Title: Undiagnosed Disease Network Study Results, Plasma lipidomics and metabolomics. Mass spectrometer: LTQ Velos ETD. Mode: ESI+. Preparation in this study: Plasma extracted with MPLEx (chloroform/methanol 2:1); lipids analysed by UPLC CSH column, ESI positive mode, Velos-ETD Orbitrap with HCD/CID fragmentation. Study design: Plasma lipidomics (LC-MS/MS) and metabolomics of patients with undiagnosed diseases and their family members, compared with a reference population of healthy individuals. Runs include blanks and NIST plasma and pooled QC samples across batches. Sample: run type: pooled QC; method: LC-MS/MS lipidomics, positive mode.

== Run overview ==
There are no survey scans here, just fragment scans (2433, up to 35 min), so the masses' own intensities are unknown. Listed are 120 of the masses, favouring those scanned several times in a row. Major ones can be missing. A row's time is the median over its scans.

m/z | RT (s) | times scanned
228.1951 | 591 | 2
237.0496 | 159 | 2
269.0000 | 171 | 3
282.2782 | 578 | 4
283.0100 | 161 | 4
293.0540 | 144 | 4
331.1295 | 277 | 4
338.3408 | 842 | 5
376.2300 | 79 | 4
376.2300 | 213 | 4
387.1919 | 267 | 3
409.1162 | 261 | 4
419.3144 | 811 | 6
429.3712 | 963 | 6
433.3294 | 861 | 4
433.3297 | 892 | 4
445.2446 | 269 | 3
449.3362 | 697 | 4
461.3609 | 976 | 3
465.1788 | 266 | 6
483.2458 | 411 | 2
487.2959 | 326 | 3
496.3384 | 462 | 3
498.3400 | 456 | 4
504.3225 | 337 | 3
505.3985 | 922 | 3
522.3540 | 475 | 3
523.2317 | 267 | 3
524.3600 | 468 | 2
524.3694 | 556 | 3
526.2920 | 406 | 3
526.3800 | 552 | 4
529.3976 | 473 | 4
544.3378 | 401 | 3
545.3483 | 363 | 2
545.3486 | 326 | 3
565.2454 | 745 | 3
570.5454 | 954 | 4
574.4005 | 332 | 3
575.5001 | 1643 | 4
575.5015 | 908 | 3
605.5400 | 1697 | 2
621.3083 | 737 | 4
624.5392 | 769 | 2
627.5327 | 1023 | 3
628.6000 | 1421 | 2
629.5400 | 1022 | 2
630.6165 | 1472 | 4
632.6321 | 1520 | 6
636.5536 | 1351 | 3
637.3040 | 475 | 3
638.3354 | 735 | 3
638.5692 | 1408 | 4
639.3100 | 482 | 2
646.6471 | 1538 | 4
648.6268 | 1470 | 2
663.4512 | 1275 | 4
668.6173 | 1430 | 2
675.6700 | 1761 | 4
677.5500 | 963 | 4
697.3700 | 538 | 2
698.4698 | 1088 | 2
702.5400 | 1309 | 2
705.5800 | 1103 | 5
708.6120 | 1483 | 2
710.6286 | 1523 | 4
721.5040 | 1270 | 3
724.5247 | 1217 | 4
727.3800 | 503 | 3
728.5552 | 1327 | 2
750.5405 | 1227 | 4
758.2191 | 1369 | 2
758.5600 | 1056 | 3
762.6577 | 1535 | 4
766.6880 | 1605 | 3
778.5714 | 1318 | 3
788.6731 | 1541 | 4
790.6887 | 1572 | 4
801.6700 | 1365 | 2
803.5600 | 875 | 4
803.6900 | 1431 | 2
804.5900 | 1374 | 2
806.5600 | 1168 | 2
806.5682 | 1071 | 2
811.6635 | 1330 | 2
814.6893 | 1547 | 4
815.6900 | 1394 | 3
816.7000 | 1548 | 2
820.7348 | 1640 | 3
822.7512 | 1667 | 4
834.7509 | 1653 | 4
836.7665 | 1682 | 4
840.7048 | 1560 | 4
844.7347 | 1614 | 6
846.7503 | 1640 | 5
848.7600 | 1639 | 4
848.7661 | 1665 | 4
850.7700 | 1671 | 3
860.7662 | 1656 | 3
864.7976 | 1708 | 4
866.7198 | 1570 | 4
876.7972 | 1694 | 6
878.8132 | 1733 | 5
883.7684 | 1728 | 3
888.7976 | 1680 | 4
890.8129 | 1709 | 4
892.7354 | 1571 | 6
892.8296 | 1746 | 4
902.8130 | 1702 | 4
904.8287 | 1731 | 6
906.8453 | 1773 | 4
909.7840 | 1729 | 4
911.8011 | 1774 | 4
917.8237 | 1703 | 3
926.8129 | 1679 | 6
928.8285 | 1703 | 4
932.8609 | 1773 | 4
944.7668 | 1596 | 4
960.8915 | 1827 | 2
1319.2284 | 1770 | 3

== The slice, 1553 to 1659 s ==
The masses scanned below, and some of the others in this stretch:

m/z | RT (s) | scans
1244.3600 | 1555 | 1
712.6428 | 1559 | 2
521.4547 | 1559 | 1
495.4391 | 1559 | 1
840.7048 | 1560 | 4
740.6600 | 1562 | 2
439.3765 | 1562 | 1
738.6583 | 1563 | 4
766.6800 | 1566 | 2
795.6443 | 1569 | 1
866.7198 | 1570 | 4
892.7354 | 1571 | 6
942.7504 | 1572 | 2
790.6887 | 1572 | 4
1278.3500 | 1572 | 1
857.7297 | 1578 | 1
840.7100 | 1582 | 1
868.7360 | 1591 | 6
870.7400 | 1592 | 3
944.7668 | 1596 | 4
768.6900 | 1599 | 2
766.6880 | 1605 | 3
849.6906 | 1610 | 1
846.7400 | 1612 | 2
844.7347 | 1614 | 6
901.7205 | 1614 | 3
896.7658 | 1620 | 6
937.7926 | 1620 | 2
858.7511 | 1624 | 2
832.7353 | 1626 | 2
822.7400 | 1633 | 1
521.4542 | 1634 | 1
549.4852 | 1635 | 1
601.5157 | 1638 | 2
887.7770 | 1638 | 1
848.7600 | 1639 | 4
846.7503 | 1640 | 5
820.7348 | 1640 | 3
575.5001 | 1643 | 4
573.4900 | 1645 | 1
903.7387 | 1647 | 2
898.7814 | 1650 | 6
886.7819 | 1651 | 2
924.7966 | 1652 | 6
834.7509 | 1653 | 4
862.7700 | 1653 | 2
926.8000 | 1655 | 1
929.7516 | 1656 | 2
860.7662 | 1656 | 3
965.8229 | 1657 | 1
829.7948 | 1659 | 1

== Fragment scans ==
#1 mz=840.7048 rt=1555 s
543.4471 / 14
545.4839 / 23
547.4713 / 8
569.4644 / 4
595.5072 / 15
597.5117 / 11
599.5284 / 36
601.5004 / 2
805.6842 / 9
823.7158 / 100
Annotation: Tentative composition C53H94NO6+. Some main peaks are unassigned, so the spectrum may be mixed.

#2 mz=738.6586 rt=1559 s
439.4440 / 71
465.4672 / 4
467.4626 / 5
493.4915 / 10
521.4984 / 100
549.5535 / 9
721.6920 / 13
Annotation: Tentative composition C45H88NO6+. This scan alone may not settle the call.

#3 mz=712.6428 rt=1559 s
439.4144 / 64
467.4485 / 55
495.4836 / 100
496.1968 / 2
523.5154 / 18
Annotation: Composition C43H86NO6+; not identified further. This scan alone may not settle the call.

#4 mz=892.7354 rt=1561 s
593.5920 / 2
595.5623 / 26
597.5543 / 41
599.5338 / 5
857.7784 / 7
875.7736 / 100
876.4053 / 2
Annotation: Tentative composition C57H98NO6+. Some main peaks are unassigned, so the spectrum may be mixed.

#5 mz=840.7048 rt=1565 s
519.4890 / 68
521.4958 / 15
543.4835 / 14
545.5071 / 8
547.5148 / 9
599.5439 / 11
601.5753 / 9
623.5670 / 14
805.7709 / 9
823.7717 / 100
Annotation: Tentative composition C53H94NO6+.

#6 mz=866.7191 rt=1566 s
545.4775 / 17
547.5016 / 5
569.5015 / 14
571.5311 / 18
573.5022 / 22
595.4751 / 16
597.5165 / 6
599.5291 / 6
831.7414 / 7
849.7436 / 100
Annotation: Composition C55H96NO6+; not identified further. This scan alone may not settle the call. Some main peaks are unassigned, so the spectrum may be mixed.

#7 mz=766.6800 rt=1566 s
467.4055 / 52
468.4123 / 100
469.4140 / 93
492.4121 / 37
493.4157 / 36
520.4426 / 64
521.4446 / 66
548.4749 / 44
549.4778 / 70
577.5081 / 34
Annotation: Tentative composition C47H90NO6+. What was isolated is the M+2 isotope of that ion.

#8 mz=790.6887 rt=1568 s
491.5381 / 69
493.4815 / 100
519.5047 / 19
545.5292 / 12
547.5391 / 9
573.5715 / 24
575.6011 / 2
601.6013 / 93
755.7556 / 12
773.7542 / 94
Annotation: Tentative composition C49H92NO6+.

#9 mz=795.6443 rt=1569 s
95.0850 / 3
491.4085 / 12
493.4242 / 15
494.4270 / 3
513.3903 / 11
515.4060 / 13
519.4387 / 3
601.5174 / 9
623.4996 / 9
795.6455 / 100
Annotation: Tentative composition C49H88NaO6+.
Assigned peaks:
  795.6455: C49H88NaO6+ (precursor)
  623.4996: C39H68NaO4+ (C10H20O2 lost)
  493.4242: C31H57O4+
  491.4085: C31H55O4+
  95.0850: C7H11+

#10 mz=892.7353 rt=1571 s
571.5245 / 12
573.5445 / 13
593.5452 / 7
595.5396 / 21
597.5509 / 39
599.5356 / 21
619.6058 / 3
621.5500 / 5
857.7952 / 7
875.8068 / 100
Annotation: Tentative composition C57H98NO6+.

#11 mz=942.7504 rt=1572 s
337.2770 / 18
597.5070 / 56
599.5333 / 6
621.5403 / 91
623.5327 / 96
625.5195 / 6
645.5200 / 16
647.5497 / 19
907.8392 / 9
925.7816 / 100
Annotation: Tentative composition C61H100NO6+. This scan alone may not settle the call.

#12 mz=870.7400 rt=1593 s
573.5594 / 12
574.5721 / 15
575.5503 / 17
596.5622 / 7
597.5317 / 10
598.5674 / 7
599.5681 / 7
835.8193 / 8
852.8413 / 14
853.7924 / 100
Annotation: Tentative composition C55H98NO6+. What was isolated is the M+2 isotope of that ion.

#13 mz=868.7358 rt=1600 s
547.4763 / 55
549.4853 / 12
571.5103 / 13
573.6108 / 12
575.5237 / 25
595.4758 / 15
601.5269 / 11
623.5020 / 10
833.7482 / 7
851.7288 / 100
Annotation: Composition C55H98NO6+; not identified further.

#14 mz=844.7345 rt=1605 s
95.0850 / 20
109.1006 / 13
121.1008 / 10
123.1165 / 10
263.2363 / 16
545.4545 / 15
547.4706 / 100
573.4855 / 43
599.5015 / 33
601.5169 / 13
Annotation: [M+NH4]+ of TG 50:4, C53H94O6 (rule-based lipid annotation).
Assigned peaks:
  601.5169: C39H69O4+
  599.5015: C39H67O4+
  573.4855: C37H65O4+
  547.4706: C35H63O4+
  545.4545: C35H61O4+
  263.2363: C18H31O+
  123.1165: C9H15+
  121.1008: C9H13+
  109.1006: C8H13+
  95.0850: C7H11+

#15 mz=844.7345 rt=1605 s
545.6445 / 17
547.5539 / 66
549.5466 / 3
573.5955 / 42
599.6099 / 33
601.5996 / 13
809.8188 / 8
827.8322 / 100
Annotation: Tentative composition C53H98NO6+.

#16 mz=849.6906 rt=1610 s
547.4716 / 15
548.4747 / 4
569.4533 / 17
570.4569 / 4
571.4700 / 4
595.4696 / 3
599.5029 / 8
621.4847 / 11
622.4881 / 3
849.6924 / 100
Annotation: Elutes with scan 14, and together they fit one molecule, C53H94O6, as [M+NH4]+ there and [M+Na]+ here. So this ion is probably C53H94NaO6+.
Assigned peaks:
  849.6924: C53H94NaO6+ (precursor)
  621.4847: C39H66NaO4+
  599.5029: C39H67O4+
  547.4716: C35H63O4+

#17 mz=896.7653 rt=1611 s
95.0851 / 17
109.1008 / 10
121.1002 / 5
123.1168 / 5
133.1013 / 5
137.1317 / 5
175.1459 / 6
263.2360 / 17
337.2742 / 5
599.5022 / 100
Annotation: Level 3: TG 54:6 | C57H98O6 | [M+NH4]+. Sum composition; the individual chains are not resolved.
Assigned peaks:
  599.5022: C39H67O4+
  337.2742: C21H37O3+
  263.2360: C18H31O+
  137.1317: C10H17+
  133.1013: C10H13+
  123.1168: C9H15+
  121.1002: C9H13+
  109.1008: C8H13+
  95.0851: C7H11+

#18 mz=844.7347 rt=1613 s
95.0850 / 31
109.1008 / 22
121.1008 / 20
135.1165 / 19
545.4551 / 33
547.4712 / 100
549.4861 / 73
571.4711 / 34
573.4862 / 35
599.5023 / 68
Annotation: [M+NH4]+ of TG 50:4, C53H94O6 (rule-based lipid annotation).
Assigned peaks:
  599.5023: C39H67O4+
  573.4862: C37H65O4+
  571.4711: C37H63O4+
  549.4861: C35H65O4+
  547.4712: C35H63O4+
  545.4551: C35H61O4+
  135.1165: C10H15+
  121.1008: C9H13+
  109.1008: C8H13+
  95.0850: C7H11+

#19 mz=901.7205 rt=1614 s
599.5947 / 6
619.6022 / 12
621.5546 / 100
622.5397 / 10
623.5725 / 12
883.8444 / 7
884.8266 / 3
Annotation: Tentative composition C57H98NaO6+.
Assigned peaks:
  621.5546: C41H74NaO2+
  619.6022: C41H79O3+
  599.5947: C38H79O4+

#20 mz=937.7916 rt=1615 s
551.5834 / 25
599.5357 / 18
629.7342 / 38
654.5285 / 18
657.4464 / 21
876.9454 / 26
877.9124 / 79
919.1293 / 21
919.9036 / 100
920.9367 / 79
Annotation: Tentative composition C59H105N2O6+. Another ion of the same compound would help confirm this.

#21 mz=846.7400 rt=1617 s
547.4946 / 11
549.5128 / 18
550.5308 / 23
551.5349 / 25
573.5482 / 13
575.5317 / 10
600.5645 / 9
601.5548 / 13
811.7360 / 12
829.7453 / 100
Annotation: Tentative composition C53H98NO6+. What was isolated is the M+2 isotope of that ion.

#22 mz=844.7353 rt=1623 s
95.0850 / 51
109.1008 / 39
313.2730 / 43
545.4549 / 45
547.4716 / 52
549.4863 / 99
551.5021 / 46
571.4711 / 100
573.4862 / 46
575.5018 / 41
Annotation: Lipid: TG 50:4 (C53H94O6, [M+NH4]+).
Assigned peaks:
  575.5018: C37H67O4+
  573.4862: C37H65O4+
  571.4711: C37H63O4+
  551.5021: C35H67O4+
  549.4863: C35H65O4+
  547.4716: C35H63O4+
  545.4549: C35H61O4+
  313.2730: C19H37O3+
  109.1008: C8H13+
  95.0850: C7H11+

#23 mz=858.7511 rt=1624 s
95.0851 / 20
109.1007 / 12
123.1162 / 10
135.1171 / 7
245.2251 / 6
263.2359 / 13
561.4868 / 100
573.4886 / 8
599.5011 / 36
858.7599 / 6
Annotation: triacylglycerol; TG 51:4; C54H96O6; [M+NH4]+.
Assigned peaks:
  858.7599: C54H100NO6+ (precursor)
  599.5011: C39H67O4+
  573.4886: C37H65O4+
  561.4868: C36H65O4+
  263.2359: C18H31O+
  245.2251: C18H29+
  135.1171: C10H15+
  123.1162: C9H15+
  109.1007: C8H13+
  95.0851: C7H11+

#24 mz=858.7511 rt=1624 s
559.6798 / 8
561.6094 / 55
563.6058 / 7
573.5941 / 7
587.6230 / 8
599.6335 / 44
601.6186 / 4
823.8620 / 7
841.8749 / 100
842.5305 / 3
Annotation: Composition C54H100NO6+; not identified further. This scan alone may not settle the call. Some main peaks are unassigned, so the spectrum may be mixed.

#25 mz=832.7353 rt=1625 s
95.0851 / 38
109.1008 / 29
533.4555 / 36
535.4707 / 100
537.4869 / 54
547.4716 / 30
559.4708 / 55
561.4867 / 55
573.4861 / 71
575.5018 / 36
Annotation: triacylglycerol; TG 49:3; C52H94O6; [M+NH4]+.
Assigned peaks:
  575.5018: C37H67O4+
  573.4861: C37H65O4+
  561.4867: C36H65O4+
  559.4708: C36H63O4+
  547.4716: C35H63O4+
  537.4869: C34H65O4+
  535.4707: C34H63O4+
  533.4555: C34H61O4+
  109.1008: C8H13+
  95.0851: C7H11+

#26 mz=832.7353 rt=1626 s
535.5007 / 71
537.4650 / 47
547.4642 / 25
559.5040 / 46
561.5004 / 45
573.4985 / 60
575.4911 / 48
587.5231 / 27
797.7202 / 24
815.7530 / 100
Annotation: Tentative composition C52H98NO6+.

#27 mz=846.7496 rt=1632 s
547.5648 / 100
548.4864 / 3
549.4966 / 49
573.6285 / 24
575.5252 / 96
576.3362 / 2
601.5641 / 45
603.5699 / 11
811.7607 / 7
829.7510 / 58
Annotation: Tentative composition C53H100NO6+. Confidence 0.73.
Assigned peaks:
  829.7510: C53H99NO5+•

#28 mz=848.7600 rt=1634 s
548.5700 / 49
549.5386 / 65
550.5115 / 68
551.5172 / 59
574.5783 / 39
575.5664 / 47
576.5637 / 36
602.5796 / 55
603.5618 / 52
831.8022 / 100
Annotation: Tentative composition C53H100NO6+. What was isolated is the M+2 isotope of that ion.

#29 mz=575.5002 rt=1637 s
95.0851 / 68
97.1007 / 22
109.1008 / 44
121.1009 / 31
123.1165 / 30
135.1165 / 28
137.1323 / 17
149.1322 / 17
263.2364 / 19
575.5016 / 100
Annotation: Ion C37H67O4+, likely [M+H-H2O]+ of C37H68O5; structure open. Confidence 0.95. Likely class: Glycerolipids.
Assigned peaks:
  575.5016: C37H67O4+ (precursor)
  263.2364: C18H31O+
  149.1322: C11H17+
  137.1323: C10H17+
  135.1165: C10H15+
  123.1165: C9H15+
  121.1009: C9H13+
  109.1008: C8H13+
  97.1007: C7H13+
  95.0851: C7H11+

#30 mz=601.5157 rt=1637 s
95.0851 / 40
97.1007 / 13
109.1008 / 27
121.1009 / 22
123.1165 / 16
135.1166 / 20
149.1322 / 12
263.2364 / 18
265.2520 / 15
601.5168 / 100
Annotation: Ion C39H69O4+, likely [M+H-H2O]+ of C39H70O5; structure open. Confidence 0.85.
Assigned peaks:
  601.5168: C39H69O4+ (precursor)
  265.2520: C18H33O+
  263.2364: C18H31O+
  149.1322: C11H17+
  135.1166: C10H15+
  123.1165: C9H15+
  121.1009: C9H13+
  109.1008: C8H13+
  97.1007: C7H13+
  95.0851: C7H11+

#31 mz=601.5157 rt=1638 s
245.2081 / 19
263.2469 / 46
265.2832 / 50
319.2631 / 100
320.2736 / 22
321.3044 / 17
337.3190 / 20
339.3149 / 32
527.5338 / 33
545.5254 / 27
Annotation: Tentative composition C39H69O4+.

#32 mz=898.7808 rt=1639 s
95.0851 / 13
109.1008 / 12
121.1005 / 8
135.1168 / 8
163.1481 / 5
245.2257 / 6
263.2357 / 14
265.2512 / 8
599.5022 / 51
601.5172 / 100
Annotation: triacylglycerol; TG 54:5; C57H100O6; [M+NH4]+.
Assigned peaks:
  601.5172: C39H69O4+
  599.5022: C39H67O4+
  265.2512: C18H33O+
  263.2357: C18H31O+
  245.2257: C18H29+
  163.1481: C12H19+
  135.1168: C10H15+
  121.1005: C9H13+
  109.1008: C8H13+
  95.0851: C7H11+

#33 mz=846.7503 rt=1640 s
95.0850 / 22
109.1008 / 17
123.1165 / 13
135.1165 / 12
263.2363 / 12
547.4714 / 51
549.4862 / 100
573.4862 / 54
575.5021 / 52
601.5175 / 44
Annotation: Lipid: TG 50:3 (C53H96O6, [M+NH4]+).
Assigned peaks:
  601.5175: C39H69O4+
  575.5021: C37H67O4+
  573.4862: C37H65O4+
  549.4862: C35H65O4+
  547.4714: C35H63O4+
  263.2363: C18H31O+
  135.1165: C10H15+
  123.1165: C9H15+
  109.1008: C8H13+
  95.0850: C7H11+

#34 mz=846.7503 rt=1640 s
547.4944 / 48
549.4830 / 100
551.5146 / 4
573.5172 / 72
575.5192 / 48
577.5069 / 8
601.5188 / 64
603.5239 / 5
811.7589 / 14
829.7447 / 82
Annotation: Tentative composition C53H100NO6+.

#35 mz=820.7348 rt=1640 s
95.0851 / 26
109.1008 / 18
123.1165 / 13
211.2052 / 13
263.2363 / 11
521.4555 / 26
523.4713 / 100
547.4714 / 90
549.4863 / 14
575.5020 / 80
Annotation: [M+NH4]+ of TG 48:2, C51H94O6 (rule-based lipid annotation).
Assigned peaks:
  575.5020: C37H67O4+
  549.4863: C35H65O4+
  547.4714: C35H63O4+
  523.4713: C33H63O4+
  521.4555: C33H61O4+
  263.2363: C18H31O+
  211.2052: C14H27O+
  123.1165: C9H15+
  109.1008: C8H13+
  95.0851: C7H11+

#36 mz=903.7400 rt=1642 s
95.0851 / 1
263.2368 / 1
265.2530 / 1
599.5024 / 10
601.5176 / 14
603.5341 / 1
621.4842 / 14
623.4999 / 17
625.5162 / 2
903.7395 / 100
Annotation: Appears at about the same time as scan 32, and the two masses fit one molecule, C57H100O6, as [M+NH4]+ there and [M+Na]+ here. The ion is then C57H100NaO6+.
Assigned peaks:
  903.7395: C57H100NaO6+ (precursor)
  603.5341: C39H71O4+
  601.5176: C39H69O4+
  599.5024: C39H67O4+
  265.2530: C18H33O+
  263.2368: C18H31O+
  95.0851: C7H11+

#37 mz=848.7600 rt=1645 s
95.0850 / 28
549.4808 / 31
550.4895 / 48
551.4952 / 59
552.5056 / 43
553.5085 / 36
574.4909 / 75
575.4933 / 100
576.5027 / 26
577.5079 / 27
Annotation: Composition C53H100NO6+; not identified further. What was isolated is the M+2 isotope of that ion.

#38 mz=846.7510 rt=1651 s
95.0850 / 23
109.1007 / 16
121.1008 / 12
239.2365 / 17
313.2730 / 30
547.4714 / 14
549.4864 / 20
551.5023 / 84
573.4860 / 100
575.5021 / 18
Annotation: Level 3: TG 50:3 | C53H96O6 | [M+NH4]+.
Assigned peaks:
  575.5021: C37H67O4+
  573.4860: C37H65O4+
  551.5023: C35H67O4+
  549.4864: C35H65O4+
  547.4714: C35H63O4+
  313.2730: C19H37O3+
  239.2365: C16H31O+
  121.1008: C9H13+
  109.1007: C8H13+
  95.0850: C7H11+

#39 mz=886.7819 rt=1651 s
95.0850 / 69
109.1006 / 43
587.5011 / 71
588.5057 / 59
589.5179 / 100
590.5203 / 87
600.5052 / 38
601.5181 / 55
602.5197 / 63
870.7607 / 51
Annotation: Lipid: TG 53:4 (C56H100O6, [M+NH4]+).
Assigned peaks:
  601.5181: C39H69O4+
  589.5179: C38H69O4+
  587.5011: C38H67O4+
  109.1006: C8H13+
  95.0850: C7H11+

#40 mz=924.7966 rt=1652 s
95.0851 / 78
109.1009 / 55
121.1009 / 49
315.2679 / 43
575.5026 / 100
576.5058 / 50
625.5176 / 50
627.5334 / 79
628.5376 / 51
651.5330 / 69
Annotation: triacylglycerol; TG 56:6; C59H102O6; [M+NH4]+.
Assigned peaks:
  651.5330: C43H71O4+
  627.5334: C41H71O4+
  625.5176: C41H69O4+
  575.5026: C37H67O4+
  315.2679: C22H35O+
  121.1009: C9H13+
  109.1009: C8H13+
  95.0851: C7H11+

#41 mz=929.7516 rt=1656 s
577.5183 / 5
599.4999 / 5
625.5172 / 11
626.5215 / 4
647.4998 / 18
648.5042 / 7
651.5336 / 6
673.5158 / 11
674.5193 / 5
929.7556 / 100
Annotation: Elutes with scan 40, and the two masses fit one molecule, C59H102O6, as [M+NH4]+ there and [M+Na]+ here. So this ion is probably C59H102NaO6+.
Assigned peaks:
  929.7556: C59H102NaO6+ (precursor)
  673.5158: C43H70NaO4+
  651.5336: C43H71O4+
  577.5183: C37H69O4+

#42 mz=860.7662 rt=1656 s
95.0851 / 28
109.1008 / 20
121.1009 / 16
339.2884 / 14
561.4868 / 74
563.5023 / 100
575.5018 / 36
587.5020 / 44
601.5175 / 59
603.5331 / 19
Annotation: [M+NH4]+ of TG 51:3, C54H98O6 (rule-based lipid annotation). Only the total of carbons and double bonds is known.
Assigned peaks:
  603.5331: C39H71O4+
  601.5175: C39H69O4+
  587.5020: C38H67O4+
  575.5018: C37H67O4+
  563.5023: C36H67O4+
  561.4868: C36H65O4+
  339.2884: C21H39O3+
  121.1009: C9H13+
  109.1008: C8H13+
  95.0851: C7H11+

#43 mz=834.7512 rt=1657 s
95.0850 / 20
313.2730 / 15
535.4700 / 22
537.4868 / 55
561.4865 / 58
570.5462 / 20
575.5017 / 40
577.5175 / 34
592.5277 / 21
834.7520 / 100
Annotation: Composition C52H100NO6+; not identified further. Confidence 1.00. Likely class: Glycerolipids.
Assigned peaks:
  834.7520: C52H100NO6+ (precursor)
  592.5277: C37H70NO4+
  577.5175: C37H69O4+
  575.5017: C37H67O4+
  570.5462: C35H72NO4+
  561.4865: C36H65O4+
  537.4868: C34H65O4+
  535.4700: C34H63O4+
  313.2730: C19H37O3+
  95.0850: C7H11+

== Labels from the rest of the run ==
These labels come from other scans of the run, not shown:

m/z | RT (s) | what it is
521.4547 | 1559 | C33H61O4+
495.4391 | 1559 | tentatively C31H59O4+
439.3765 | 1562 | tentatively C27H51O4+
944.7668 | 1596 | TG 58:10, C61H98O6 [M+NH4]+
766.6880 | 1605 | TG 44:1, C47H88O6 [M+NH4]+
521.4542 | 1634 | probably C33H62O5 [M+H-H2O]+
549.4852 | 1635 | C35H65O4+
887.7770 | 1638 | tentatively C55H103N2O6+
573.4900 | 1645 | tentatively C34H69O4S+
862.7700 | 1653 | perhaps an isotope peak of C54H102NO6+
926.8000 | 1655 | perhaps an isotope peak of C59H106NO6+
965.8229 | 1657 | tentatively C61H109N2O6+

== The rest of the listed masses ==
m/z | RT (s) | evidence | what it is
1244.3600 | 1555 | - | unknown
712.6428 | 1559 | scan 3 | probably C43H86NO6+
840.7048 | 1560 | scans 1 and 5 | tentatively C53H94NO6+ (the spectrum may be mixed)
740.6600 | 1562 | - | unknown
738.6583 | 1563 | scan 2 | tentatively C45H88NO6+
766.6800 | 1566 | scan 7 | perhaps an isotope peak of C47H90NO6+
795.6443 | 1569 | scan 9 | tentatively C49H88NaO6+
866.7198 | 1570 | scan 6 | probably C55H96NO6+ (the spectrum may be mixed)
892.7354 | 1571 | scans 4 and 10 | tentatively C57H98NO6+ (the spectrum may be mixed)
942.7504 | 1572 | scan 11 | tentatively C61H100NO6+
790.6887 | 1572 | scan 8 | tentatively C49H92NO6+
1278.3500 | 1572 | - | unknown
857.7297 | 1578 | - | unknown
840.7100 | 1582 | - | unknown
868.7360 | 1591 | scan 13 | probably C55H98NO6+
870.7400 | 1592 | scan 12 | perhaps an isotope peak of C55H98NO6+
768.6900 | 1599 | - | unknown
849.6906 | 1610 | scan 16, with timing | probably [M+Na]+ of the molecule that gives 844.7347 (TG 50:4)
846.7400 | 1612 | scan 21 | perhaps an isotope peak of C53H98NO6+
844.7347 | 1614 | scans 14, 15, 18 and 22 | TG 50:4, C53H94O6 [M+NH4]+
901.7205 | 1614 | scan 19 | tentatively C57H98NaO6+
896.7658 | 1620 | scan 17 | TG 54:6, C57H98O6 [M+NH4]+
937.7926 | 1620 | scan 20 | tentatively C59H105N2O6+
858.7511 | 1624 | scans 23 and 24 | TG 51:4, C54H96O6 [M+NH4]+
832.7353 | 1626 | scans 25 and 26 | TG 49:3, C52H94O6 [M+NH4]+
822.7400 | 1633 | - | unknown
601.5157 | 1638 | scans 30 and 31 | probably C39H70O5 [M+H-H2O]+
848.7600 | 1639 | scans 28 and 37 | perhaps an isotope peak of C53H100NO6+
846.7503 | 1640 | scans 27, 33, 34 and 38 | TG 50:3, C53H96O6 [M+NH4]+
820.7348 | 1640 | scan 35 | TG 48:2, C51H94O6 [M+NH4]+
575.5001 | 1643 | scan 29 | probably C37H68O5 [M+H-H2O]+
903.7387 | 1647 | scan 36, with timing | probably [M+Na]+ of the molecule that gives 898.7814 (TG 54:5)
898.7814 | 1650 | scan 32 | TG 54:5, C57H100O6 [M+NH4]+
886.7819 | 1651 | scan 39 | TG 53:4, C56H100O6 [M+NH4]+
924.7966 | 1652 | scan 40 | TG 56:6, C59H102O6 [M+NH4]+
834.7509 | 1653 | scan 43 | C52H100NO6+
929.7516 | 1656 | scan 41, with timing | probably [M+Na]+ of the molecule that gives 924.7966 (TG 56:6)
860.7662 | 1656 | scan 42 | TG 51:3, C54H98O6 [M+NH4]+
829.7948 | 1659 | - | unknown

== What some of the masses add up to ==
- At 1614 s, 2 masses probably come from one molecule, TG 50:4 (C53H94O6): 844.7347 [M+NH4]+ and 849.6906 [M+Na]+.
- At 1650 s, 2 masses probably come from one molecule, TG 54:5 (C57H100O6): 898.7814 [M+NH4]+ and 903.7387 [M+Na]+.
- At 1652 s, 2 masses probably come from one molecule, TG 56:6 (C59H102O6): 924.7966 [M+NH4]+ and 929.7516 [M+Na]+.